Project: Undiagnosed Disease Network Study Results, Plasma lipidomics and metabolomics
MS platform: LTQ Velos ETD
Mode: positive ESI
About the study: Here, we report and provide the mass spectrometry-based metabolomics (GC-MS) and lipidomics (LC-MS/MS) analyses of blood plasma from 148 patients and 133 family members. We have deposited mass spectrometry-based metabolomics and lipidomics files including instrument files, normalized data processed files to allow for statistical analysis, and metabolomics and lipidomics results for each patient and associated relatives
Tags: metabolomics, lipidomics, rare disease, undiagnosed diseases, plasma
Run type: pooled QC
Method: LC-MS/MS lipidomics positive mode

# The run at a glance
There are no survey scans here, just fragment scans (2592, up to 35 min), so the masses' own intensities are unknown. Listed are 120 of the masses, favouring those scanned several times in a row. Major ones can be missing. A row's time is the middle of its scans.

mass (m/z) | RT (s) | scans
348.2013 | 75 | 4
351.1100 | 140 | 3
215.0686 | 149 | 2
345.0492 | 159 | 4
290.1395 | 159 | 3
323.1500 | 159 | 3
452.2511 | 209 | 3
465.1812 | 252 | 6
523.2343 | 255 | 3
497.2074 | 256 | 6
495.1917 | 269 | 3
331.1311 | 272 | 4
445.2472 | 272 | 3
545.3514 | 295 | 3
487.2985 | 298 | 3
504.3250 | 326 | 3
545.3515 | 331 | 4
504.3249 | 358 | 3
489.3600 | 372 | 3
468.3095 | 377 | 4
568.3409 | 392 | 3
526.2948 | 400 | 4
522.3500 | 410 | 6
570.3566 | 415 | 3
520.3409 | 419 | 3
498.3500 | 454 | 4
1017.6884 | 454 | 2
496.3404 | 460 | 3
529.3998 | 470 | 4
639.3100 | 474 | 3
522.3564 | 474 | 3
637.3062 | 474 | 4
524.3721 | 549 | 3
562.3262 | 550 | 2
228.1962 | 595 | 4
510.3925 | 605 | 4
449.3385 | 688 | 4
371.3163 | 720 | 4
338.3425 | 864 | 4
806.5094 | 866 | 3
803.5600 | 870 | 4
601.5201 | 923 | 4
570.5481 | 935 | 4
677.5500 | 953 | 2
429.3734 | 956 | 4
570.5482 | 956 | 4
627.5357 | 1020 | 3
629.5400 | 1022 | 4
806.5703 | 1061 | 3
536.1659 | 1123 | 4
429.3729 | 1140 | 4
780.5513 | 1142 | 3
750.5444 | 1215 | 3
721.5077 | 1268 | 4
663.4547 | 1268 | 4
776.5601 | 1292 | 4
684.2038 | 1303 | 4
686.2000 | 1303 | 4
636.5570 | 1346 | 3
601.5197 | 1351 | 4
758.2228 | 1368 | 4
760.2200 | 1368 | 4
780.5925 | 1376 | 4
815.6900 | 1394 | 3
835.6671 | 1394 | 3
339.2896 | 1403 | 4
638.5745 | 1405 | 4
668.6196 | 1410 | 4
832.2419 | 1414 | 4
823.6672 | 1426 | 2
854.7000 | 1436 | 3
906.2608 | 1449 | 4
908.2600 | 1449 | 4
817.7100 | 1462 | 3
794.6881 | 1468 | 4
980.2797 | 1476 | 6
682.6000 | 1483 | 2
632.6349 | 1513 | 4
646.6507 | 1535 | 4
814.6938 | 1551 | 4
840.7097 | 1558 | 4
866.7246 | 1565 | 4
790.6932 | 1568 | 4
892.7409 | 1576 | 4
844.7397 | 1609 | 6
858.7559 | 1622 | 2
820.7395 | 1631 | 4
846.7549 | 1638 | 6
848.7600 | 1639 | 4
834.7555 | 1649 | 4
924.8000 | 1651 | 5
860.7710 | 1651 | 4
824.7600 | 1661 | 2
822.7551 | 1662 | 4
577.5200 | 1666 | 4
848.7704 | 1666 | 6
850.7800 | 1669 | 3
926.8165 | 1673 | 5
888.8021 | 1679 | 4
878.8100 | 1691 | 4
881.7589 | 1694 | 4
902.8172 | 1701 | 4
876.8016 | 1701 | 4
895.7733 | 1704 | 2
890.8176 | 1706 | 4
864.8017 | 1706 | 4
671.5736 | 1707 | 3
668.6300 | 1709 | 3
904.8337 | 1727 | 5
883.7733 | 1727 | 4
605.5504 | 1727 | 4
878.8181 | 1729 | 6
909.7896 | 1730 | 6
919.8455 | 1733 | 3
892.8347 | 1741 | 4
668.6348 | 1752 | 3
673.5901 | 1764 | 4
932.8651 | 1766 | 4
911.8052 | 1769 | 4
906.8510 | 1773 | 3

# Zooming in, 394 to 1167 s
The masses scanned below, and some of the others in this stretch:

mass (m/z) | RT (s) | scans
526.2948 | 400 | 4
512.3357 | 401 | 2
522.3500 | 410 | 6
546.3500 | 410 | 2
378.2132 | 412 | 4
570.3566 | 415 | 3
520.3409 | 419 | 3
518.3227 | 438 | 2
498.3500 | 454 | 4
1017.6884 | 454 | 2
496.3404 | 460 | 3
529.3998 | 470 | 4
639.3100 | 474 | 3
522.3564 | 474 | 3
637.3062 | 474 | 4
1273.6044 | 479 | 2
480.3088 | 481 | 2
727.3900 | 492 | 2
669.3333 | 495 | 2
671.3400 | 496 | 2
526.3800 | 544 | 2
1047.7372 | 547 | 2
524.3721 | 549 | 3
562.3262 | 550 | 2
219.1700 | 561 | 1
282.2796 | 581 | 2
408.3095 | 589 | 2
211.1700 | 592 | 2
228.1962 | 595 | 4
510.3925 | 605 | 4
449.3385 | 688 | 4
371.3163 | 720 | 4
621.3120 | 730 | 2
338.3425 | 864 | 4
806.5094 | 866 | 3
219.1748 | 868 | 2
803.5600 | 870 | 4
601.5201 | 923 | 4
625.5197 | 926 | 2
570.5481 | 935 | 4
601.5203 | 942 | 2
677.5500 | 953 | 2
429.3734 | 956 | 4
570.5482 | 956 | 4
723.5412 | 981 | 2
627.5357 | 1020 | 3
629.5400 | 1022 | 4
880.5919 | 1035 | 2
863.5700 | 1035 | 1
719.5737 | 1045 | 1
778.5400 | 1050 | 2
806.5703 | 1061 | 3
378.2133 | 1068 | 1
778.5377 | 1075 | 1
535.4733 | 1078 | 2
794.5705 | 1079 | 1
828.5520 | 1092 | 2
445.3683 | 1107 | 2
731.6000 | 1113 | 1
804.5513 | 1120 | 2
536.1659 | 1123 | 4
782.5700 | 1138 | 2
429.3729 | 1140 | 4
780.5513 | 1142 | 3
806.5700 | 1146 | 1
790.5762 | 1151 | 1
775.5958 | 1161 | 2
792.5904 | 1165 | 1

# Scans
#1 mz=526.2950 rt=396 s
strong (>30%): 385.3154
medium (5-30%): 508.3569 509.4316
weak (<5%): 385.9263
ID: The ion is C27H45NO7P+. This scan alone may not settle the call.

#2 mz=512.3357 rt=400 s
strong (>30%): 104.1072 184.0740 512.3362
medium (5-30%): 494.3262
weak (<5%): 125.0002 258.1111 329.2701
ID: Fragments: 494.3262 C24H49NO7P+, 258.1111 C8H21NO6P+, 184.0740 C5H15NO4P+, 104.1072 C5H14NO+. A weak lead: LPC 16:0;O, C24H50NO8P, [M+H]+. (p = 0.97)

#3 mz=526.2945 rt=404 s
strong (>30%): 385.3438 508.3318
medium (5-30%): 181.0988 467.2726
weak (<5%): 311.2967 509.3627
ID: The ion is C27H45NO7P+. This scan alone may not settle the call.

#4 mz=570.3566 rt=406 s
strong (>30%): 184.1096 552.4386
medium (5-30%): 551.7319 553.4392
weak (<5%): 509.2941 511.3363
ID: The ion is C30H53NO7P+. This scan alone may not settle the call. Much of the strong signal is not assigned to this ion.

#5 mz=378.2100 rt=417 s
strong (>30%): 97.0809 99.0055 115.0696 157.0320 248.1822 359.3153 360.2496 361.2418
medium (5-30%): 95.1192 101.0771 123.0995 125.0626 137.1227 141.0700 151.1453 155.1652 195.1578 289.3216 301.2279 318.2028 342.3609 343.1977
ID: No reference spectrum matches. Formula: undetermined. Fragments with one fitting formula: 141.0700 C11H9+.

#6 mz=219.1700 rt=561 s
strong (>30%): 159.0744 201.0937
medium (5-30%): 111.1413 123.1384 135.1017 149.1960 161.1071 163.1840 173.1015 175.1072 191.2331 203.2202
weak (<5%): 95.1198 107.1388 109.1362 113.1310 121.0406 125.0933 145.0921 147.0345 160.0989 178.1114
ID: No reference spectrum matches. Formula: undetermined. Fragments with one fitting formula: 135.1017 C6H15O3+.

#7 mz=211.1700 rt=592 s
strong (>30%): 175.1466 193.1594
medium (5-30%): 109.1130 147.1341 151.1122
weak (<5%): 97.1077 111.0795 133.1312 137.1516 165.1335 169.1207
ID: Fragments: 193.1594 C13H21O+, 151.1122 C10H15O+. Best ion formula, uncertain: C13H23O2+. (p = 0.87)

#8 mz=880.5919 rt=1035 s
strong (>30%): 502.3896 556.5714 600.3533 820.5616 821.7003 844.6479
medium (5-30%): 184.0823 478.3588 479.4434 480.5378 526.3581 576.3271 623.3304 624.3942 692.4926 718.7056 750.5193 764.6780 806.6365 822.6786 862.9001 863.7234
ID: Best ion formula, uncertain: C45H87NO13P+. This scan alone may not settle the call.

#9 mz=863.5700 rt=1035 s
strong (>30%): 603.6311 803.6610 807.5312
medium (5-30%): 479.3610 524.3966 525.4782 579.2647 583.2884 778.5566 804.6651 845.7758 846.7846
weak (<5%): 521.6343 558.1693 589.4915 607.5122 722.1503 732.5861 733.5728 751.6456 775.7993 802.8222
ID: Best ion formula, uncertain: C45H84O13P+. This scan alone may not settle the call. Much of the strong signal is not assigned to this ion.

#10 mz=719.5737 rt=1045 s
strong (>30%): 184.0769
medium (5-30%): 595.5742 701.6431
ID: C39H80N2O7P+; most likely C39H79N2O7P as [M+H]+. No structure assigned. This scan alone may not settle the call. (p = 0.73)

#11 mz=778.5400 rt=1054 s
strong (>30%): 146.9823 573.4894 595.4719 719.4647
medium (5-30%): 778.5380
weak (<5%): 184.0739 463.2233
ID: Best ion formula, uncertain: C42H78NNaO8P+. (p = 0.51) Likely class: Glycerophospholipids.

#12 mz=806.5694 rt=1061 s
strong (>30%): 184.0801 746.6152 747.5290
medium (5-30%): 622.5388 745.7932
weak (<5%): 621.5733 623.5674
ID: Best ion formula, uncertain: C46H81NO8P+. This scan alone may not settle the call. Much of the strong signal is not assigned to this ion.

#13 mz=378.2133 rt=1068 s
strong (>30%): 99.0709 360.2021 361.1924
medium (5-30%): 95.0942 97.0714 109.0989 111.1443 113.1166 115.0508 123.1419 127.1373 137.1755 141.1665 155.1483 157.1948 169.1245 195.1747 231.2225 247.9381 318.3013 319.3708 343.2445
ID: Best ion formula, uncertain: C17H32NO8+. This scan alone may not settle the call.

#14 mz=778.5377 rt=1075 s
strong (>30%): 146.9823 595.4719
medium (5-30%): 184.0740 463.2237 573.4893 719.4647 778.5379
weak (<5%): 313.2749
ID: Peaks explained: 719.4647 C39H69NaO8P+, 463.2237 C23H37NaO6P+, 146.9823 C2H5NaO4P+. Best ion formula, uncertain: C42H78NNaO8P+. (p = 0.51) Likely class: Glycerophospholipids.

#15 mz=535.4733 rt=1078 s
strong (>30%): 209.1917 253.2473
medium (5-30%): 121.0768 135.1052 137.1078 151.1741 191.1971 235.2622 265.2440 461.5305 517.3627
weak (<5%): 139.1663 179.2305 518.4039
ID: The ion is C34H63O4+. This scan alone may not settle the call.

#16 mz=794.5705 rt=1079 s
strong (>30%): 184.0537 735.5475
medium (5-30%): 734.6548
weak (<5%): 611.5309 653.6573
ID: Best ion formula, uncertain: C45H81NO8P+. This scan alone may not settle the call.

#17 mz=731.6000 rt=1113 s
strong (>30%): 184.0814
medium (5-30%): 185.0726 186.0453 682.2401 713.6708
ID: Best ion formula, uncertain: C41H82N2O6P+. What was isolated is the M+2 isotope of that ion.

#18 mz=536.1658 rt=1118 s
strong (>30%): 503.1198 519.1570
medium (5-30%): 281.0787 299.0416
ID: Reads as siloxane background ion. This scan alone may not settle the call. (p = 0.93)

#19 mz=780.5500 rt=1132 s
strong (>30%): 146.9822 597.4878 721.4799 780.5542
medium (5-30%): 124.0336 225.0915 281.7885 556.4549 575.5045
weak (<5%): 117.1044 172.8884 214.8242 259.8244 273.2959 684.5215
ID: Assigned ions: 721.4799 C39H71NaO8P+, 225.0915 C15H13O2+, 146.9822 C2H5NaO4P+. C42H80NNaO8P+; most likely C42H80NO8P as [M+Na]+. No structure assigned. (p = 0.81) Likely class: Glycerophospholipids.

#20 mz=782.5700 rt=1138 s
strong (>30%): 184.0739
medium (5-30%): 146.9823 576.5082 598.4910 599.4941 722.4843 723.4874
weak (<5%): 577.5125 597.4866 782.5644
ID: Best ion formula, uncertain: C42H82NNaO8P+. (p = 0.64) Likely class: Glycerophospholipids.

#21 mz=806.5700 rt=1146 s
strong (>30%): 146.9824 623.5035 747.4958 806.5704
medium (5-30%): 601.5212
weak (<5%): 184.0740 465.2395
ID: Fragment formulas: 747.4958 C41H73NaO8P+, 601.5212 C39H69O4+, 146.9824 C2H5NaO4P+. Probably PC 36:3, C44H82NO8P, as [M+Na]+. (p = 0.83)

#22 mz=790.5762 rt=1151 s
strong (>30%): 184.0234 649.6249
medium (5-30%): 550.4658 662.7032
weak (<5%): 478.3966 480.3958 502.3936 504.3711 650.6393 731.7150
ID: Best ion formula, uncertain: C46H81NO7P+. This scan alone may not settle the call.

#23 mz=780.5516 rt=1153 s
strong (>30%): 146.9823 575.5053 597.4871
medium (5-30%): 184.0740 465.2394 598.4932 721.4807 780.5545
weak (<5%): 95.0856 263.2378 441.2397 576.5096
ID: Peaks explained: 721.4807 C39H71NaO8P+, 575.5053 C37H67O4+, 465.2394 C23H39NaO6P+, 146.9823 C2H5NaO4P+. C42H80NNaO8P+; most likely C42H80NO8P as [M+Na]+. No structure assigned. (p = 0.83) Likely class: Glycerophospholipids.

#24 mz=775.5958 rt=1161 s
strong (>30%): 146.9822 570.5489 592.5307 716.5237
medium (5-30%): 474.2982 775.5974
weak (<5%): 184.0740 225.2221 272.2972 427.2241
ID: Best ion formula, uncertain: C42H84N2O8P+. (p = 0.80) Likely class: Glycerophospholipids. This scan alone may not settle the call.

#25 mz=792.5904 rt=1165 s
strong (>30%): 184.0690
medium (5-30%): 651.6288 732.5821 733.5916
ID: Best ion formula, uncertain: C46H83NO7P+.

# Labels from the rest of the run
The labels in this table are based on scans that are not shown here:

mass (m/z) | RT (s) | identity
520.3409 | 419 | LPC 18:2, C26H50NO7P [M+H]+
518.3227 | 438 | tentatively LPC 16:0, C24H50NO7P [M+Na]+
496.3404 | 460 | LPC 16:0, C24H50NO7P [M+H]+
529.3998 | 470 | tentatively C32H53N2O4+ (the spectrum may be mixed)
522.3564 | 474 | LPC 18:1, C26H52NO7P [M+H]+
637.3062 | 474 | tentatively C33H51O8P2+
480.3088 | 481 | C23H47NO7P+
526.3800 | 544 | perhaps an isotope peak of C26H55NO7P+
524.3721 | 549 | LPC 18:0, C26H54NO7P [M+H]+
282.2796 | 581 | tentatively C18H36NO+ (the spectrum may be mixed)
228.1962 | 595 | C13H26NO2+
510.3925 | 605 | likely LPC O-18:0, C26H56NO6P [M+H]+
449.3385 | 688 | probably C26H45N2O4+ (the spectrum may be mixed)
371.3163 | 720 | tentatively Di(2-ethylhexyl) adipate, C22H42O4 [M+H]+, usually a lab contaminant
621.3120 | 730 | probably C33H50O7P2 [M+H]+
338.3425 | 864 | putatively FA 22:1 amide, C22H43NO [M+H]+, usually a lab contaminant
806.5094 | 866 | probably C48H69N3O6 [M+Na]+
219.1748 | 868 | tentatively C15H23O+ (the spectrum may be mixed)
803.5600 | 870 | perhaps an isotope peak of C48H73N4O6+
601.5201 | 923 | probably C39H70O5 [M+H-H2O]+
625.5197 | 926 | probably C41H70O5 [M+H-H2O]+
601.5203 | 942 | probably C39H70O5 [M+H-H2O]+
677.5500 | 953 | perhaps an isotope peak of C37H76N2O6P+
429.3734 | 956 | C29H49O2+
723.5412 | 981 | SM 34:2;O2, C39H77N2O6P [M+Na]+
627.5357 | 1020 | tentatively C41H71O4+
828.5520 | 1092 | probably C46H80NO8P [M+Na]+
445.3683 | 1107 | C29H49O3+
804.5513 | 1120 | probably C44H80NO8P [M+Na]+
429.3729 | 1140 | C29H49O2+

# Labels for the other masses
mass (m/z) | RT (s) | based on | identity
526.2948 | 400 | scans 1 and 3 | probably C27H45NO7P+
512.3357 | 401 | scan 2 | tentatively LPC 16:0;O, C24H50NO8P [M+H]+
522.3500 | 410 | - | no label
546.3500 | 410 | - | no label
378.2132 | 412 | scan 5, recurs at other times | no label (perhaps background, or a peak's tail)
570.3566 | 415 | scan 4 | probably C30H53NO7P+ (the spectrum may be mixed)
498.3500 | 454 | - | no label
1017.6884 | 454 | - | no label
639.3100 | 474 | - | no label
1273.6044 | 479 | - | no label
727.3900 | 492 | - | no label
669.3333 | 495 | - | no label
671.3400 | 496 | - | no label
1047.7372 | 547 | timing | probably [2M+H]+ of the molecule that gives 524.3721 (LPC 18:0)
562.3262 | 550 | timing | probably [M+K]+ of the molecule that gives 524.3721 (LPC 18:0)
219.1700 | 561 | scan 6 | no label
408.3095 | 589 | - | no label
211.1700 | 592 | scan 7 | tentatively C13H23O2+
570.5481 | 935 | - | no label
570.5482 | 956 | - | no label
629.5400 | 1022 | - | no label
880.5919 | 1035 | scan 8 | tentatively C45H87NO13P+
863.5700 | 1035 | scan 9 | tentatively C45H84O13P+ (the spectrum may be mixed)
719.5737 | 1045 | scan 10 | probably C39H79N2O7P [M+H]+
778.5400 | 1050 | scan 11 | tentatively C42H78NNaO8P+
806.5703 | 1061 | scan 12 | tentatively C46H81NO8P+ (the spectrum may be mixed)
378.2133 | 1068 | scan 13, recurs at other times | tentatively C17H32NO8+ (perhaps background, or a peak's tail)
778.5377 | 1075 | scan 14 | tentatively C42H78NNaO8P+
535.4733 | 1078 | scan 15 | probably C34H63O4+
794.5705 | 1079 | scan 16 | tentatively C45H81NO8P+
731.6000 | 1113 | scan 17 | perhaps an isotope peak of C41H82N2O6P+
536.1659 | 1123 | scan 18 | probably a siloxane background ion
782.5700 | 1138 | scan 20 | tentatively C42H82NNaO8P+
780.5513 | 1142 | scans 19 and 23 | probably C42H80NO8P [M+Na]+
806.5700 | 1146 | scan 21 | likely PC 36:3, C44H82NO8P [M+Na]+
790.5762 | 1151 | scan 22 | tentatively C46H81NO7P+
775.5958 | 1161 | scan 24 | tentatively C42H84N2O8P+
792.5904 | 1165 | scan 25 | tentatively C46H83NO7P+

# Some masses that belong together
- At 549 s, 3 masses probably come from one molecule, LPC 18:0 (C26H54NO7P): 524.3721 [M+H]+, 562.3262 [M+K]+ and 1047.7372 [2M+H]+.